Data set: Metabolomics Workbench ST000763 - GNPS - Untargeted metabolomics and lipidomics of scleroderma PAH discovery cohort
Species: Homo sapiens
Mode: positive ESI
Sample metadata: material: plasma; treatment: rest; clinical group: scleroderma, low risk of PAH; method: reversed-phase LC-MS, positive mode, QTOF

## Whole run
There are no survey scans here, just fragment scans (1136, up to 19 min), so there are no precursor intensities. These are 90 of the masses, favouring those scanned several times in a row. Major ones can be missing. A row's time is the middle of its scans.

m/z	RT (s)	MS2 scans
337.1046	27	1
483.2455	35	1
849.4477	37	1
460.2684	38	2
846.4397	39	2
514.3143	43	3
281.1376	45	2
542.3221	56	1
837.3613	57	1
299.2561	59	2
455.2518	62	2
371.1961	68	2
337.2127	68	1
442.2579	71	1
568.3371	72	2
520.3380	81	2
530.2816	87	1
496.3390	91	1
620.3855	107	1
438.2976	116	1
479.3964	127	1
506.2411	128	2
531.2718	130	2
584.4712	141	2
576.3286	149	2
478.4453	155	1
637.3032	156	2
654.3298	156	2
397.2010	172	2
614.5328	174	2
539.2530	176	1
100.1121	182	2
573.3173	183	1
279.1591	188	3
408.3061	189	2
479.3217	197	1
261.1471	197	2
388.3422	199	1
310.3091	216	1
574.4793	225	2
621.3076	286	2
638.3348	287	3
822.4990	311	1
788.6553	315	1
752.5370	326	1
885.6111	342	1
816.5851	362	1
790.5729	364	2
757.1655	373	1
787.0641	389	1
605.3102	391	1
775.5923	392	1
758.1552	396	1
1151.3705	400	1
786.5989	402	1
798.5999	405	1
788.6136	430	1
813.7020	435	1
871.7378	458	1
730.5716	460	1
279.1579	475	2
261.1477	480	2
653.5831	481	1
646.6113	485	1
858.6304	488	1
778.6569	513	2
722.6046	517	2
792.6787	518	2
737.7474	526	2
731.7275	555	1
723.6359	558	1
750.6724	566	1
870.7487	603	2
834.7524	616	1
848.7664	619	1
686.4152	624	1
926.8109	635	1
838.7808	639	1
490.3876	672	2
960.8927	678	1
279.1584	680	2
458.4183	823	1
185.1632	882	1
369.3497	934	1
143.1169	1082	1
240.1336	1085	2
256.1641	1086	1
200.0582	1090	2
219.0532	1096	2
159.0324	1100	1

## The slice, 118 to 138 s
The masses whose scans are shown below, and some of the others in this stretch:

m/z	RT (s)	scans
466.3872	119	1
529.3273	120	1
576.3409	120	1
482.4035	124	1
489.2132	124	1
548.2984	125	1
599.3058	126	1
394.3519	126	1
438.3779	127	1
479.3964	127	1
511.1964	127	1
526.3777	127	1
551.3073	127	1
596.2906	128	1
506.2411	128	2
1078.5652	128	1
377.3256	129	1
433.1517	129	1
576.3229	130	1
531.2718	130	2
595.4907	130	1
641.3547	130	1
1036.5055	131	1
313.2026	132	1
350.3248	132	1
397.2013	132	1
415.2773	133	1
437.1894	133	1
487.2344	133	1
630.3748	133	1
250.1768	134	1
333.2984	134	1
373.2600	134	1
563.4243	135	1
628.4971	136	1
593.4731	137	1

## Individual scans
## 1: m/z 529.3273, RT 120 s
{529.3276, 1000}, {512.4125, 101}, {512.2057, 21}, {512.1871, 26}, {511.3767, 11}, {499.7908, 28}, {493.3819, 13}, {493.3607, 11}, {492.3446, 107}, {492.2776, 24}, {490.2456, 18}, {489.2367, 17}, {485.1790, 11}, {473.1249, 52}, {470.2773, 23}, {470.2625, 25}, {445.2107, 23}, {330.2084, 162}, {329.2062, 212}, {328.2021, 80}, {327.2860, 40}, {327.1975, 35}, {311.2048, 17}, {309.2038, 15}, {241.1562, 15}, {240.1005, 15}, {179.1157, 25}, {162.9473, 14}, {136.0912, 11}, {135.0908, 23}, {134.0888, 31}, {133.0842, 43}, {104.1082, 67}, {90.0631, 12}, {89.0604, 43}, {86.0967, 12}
Best ion formula, uncertain: C26H51NaO7P+. This ion alone may not settle the call.

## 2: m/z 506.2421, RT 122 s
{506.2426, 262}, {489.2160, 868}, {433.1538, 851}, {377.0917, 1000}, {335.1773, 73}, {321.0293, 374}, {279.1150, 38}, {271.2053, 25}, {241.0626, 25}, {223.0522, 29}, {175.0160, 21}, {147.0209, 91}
C23H42NO7P2+; most likely C23H38O7P2 as [M+NH4]+. No structure assigned.
Possible structures for C23H38O7P2 [M+NH4]+ (probability): CC(C)(C)c1cc(C(C)(C)C)c(OP2OCC3(CO2)COP(=O)(O)OC3)c(C(C)(C)C)c1 (in silico): 18%; other: 82%
Assigned peaks: 147.0209 = C5H8O3P+; 321.0293 = C11H15O7P2+; 377.0917 = C15H23O7P2+; 433.1538 = C19H31O7P2+ (loss of C4H11N); 489.2160 = C23H39O7P2+ (loss of NH3); 506.2426 = C23H42NO7P2+ precursor

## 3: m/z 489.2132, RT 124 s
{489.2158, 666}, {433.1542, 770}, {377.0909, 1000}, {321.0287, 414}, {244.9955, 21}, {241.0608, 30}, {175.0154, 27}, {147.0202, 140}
Appears at about the same time as scan 2, and the two masses fit one molecule, C23H38O7P2, as [M+NH4]+ there and [M+H]+ here. The ion is then C23H39O7P2+.
Assigned peaks: 147.0202 = C5H8O3P+; 321.0287 = C11H15O7P2+; 377.0909 = C15H23O7P2+; 433.1542 = C19H31O7P2+ (loss of C4H8); 489.2158 = C23H39O7P2+ precursor

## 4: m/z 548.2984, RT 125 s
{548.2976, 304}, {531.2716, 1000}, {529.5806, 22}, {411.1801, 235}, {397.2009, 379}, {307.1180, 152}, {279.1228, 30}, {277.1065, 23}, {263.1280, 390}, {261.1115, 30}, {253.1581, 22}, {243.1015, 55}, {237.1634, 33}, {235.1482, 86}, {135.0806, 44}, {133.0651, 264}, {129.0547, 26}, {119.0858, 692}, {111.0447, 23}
C33H42NO6+; most likely C33H38O6 as [M+NH4]+. No structure assigned.
Assigned peaks: 119.0858 = C9H11+; 133.0651 = C9H9O+; 135.0806 = C9H11O+; 235.1482 = C18H19+; 243.1015 = C15H15O3+; 263.1280 = C15H19O4+; 307.1180 = C16H19O6+; 397.2009 = C24H29O5+; 411.1801 = C24H27O6+; 531.2716 = C33H39O6+ (loss of NH3); 548.2976 = C33H42NO6+ precursor

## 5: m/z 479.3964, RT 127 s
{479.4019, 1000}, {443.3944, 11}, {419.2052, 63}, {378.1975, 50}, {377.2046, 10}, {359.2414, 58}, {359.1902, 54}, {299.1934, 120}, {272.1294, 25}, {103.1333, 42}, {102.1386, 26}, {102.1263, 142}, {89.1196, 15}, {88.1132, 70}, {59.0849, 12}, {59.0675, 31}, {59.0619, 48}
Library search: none. No formula scored well. Low-mass fragments fit 88.1132 C5H14N+, 59.0849 C4H11+.

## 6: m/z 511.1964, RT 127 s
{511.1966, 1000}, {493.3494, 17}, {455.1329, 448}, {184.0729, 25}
Comes out with scan 2, and together they fit one molecule, C23H38O7P2, as [M+NH4]+ there and [M+Na]+ here. So this ion is probably C23H38NaO7P2+.

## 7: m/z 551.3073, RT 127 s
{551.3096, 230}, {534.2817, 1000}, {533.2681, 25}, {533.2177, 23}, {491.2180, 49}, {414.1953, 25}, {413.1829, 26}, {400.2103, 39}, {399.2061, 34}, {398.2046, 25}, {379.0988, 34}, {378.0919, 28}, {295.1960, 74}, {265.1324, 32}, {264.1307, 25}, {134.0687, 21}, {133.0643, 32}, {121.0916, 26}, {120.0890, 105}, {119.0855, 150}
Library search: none. Formula candidates: C33H41F2N2O3+ 0.14. Neutral losses: NH3 to 534.2817. Low-mass fragments fit 119.0855 C9H11+.

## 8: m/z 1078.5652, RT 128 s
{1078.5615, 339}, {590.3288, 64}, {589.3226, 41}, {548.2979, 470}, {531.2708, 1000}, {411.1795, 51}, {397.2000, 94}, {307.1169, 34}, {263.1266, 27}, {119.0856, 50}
Appears at about the same time as scan 4, and the two masses fit one molecule, C33H38O6, as [M+NH4]+ there and [2M+NH4]+ here. The ion is then C66H80NO12+.

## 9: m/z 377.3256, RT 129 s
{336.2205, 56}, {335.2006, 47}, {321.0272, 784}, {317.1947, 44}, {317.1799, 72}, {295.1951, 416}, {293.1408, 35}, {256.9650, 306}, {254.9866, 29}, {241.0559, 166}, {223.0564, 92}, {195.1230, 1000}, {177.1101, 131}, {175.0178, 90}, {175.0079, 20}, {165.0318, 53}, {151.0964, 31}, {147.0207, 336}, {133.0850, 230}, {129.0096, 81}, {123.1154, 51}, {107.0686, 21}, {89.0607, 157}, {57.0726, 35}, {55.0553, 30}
[M+H]+ of C21H44O5; a weak lead is 2-[2-[2-(2-tridecoxyethoxy)ethoxy]ethoxy]ethanol, CCCCCCCCCCCCCOCCOCCOCCOCCO or something close to it.

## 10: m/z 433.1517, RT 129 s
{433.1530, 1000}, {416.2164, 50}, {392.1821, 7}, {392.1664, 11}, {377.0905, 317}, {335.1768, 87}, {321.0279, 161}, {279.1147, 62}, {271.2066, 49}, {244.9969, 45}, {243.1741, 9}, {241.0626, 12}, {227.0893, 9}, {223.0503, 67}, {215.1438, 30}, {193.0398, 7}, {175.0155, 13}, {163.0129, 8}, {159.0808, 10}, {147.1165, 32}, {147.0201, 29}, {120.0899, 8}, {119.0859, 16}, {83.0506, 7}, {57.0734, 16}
Best ion formula, uncertain: C24H27NaO4P+. This ion alone may not settle the call.
Assigned peaks: 119.0859 = C9H11+; 147.1165 = C11H15+; 215.1438 = C15H19O+; 223.0503 = C9H13NaO3P+; 244.9969 = C10H7NaO4P+; 321.0279 = C16H11NaO4P+; 377.0905 = C20H19NaO4P+ (loss of C4H8); 433.1530 = C24H27NaO4P+ precursor

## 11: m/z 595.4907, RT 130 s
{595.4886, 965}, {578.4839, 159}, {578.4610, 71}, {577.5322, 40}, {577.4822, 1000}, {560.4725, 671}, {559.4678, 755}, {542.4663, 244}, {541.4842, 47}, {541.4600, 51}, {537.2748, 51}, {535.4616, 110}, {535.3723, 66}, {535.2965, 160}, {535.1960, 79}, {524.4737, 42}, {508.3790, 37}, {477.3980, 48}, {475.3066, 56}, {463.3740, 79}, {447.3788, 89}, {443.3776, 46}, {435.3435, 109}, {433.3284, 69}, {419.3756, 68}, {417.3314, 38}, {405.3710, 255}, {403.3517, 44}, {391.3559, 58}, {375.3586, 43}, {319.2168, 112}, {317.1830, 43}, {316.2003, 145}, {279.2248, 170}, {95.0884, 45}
Ion formula C36H67O6+; adduct and structure open. This scan alone may not settle the call.

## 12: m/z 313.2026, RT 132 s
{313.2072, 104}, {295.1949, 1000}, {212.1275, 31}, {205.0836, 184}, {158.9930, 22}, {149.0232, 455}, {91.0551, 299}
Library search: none. No formula scored well. Neutral losses: H2O to 295.1949. Low-mass fragments fit 91.0551 C7H7+.

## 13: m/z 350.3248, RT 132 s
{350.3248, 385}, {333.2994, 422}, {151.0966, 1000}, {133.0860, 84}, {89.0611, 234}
[M+NH4]+ of C19H40O4; a weak lead is 2-[2-(2-tridecoxyethoxy)ethoxy]ethanol, CCCCCCCCCCCCCOCCOCCOCCO or something close to it. Likely class: Organooxygen compounds.
Assigned peaks: 151.0966 = C6H15O4+; 333.2994 = C19H41O4+ (loss of NH3); 350.3248 = C19H44NO4+ precursor

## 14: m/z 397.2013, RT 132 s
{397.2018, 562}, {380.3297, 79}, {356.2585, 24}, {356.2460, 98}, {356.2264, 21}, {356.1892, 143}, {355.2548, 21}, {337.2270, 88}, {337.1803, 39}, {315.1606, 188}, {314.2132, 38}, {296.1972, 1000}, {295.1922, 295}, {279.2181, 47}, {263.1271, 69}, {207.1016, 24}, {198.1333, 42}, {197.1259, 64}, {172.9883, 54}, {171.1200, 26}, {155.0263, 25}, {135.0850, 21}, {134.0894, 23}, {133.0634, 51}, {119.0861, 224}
Best ion formula, uncertain: C24H29O5+. This scan alone may not settle the call.

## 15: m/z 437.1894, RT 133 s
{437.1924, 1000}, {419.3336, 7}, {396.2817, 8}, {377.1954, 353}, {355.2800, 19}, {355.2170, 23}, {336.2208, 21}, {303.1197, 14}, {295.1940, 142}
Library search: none. Formula candidates: C25H29N2O3S+ 0.10.

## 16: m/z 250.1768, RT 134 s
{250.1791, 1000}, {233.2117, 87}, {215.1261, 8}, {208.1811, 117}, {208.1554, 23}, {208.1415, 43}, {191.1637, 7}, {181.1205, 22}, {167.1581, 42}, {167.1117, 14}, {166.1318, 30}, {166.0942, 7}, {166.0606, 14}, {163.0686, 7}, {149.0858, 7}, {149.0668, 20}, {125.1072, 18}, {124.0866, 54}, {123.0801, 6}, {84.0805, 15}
Best ion formula, uncertain: C13H25NNaO2+. This ion alone may not settle the call.

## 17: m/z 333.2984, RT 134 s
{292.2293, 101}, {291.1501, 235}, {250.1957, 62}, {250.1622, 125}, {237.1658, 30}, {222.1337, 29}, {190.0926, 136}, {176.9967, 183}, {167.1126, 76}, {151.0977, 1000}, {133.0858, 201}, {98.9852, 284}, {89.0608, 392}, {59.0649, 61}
Comes out with scan 13, and the two masses fit one molecule, C19H40O4, as [M+NH4]+ there and [M+H]+ here. That would make the ion C19H41O4+.
Assigned peaks: 151.0977 = C6H15O4+

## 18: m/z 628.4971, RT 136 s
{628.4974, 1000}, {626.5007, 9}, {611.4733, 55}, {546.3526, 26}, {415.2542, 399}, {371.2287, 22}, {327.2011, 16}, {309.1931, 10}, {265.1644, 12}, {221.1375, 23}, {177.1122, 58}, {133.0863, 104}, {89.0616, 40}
C32H70NO10+; most likely C32H66O10 as [M+NH4]+. No structure assigned. Likely class: Organooxygen compounds.
Possible structures for C32H66O10 [M+NH4]+ (probability): CCCCCCCCCCCCCCOCCOCCOCCOCCOCCOCCOCCOCCOCCO: 44%; CCCCCCCCCCCCC(C)OCCOCCOCCOCCOCCOCCOCCOCCOCCO (in silico): 3%; other: 53%
Assigned peaks: 133.0863 = C6H13O3+; 177.1122 = C8H17O4+; 221.1375 = C10H21O5+; 371.2287 = C16H35O9+; 415.2542 = C18H39O10+; 611.4733 = C32H67O10+ (loss of NH3); 628.4974 = C32H70NO10+ precursor

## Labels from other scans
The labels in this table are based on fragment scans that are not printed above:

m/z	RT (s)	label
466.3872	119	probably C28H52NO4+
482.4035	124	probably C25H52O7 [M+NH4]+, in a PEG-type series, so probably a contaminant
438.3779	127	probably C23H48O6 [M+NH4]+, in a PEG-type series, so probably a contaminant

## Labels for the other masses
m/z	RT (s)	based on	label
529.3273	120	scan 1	tentatively C26H51NaO7P+
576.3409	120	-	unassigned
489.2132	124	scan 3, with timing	probably [M+H]+ of the molecule that gives 506.2411 (C23H38O7P2)
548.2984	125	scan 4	probably C33H38O6 [M+NH4]+
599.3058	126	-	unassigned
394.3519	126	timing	probably [M+NH4]+ of the molecule that gives 377.3256 (C21H44O5), usually a lab contaminant
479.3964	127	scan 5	unassigned
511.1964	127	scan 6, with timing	probably [M+Na]+ of the molecule that gives 506.2411 (C23H38O7P2)
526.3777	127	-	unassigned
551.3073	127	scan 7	unassigned
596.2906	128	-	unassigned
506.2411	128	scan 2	probably C23H38O7P2 [M+NH4]+
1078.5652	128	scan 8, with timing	probably [2M+NH4]+ of the molecule that gives 548.2984 (C33H38O6)
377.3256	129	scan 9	tentatively 2-[2-[2-(2-tridecoxyethoxy)ethoxy]ethoxy]ethanol or an isomer, C21H44O5 [M+H]+, usually a lab contaminant
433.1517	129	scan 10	tentatively C24H27NaO4P+
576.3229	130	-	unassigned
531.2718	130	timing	probably [M+H]+ of the molecule that gives 548.2984 (C33H38O6)
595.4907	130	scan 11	probably C36H67O6+
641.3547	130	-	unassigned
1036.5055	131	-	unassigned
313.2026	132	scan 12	unassigned
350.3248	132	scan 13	tentatively 2-[2-(2-tridecoxyethoxy)ethoxy]ethanol or an isomer, C19H40O4 [M+NH4]+, usually a lab contaminant
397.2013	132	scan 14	tentatively C24H29O5+
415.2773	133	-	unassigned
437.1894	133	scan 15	unassigned
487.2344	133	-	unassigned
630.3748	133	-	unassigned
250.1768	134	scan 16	tentatively C13H25NNaO2+
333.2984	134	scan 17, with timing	probably [M+H]+ of the molecule that gives 350.3248 (tentatively 2-[2-(2-tridecoxyethoxy)ethoxy]ethanol or an isomer), usually a lab contaminant
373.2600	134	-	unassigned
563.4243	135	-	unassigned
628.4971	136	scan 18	probably C32H66O10 [M+NH4]+, in a PEG-type series, so probably a contaminant
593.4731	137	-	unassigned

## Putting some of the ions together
- At 125 s, 3 masses probably come from one molecule, C33H38O6: 548.2984 [M+NH4]+, 531.2718 [M+H]+ and 1078.5652 [2M+NH4]+.
- At 128 s, 3 masses probably come from one molecule, C23H38O7P2: 506.2411 [M+NH4]+, 489.2132 [M+H]+ and 511.1964 [M+Na]+.
- At 129 s, 2 masses probably come from one molecule, tentatively 2-[2-[2-(2-tridecoxyethoxy)ethoxy]ethoxy]ethanol or an isomer (C21H44O5), usually a lab contaminant: 377.3256 [M+H]+ and 394.3519 [M+NH4]+.
- At 132 s, 2 masses probably come from one molecule, tentatively 2-[2-(2-tridecoxyethoxy)ethoxy]ethanol or an isomer (C19H40O4), usually a lab contaminant: 350.3248 [M+NH4]+ and 333.2984 [M+H]+.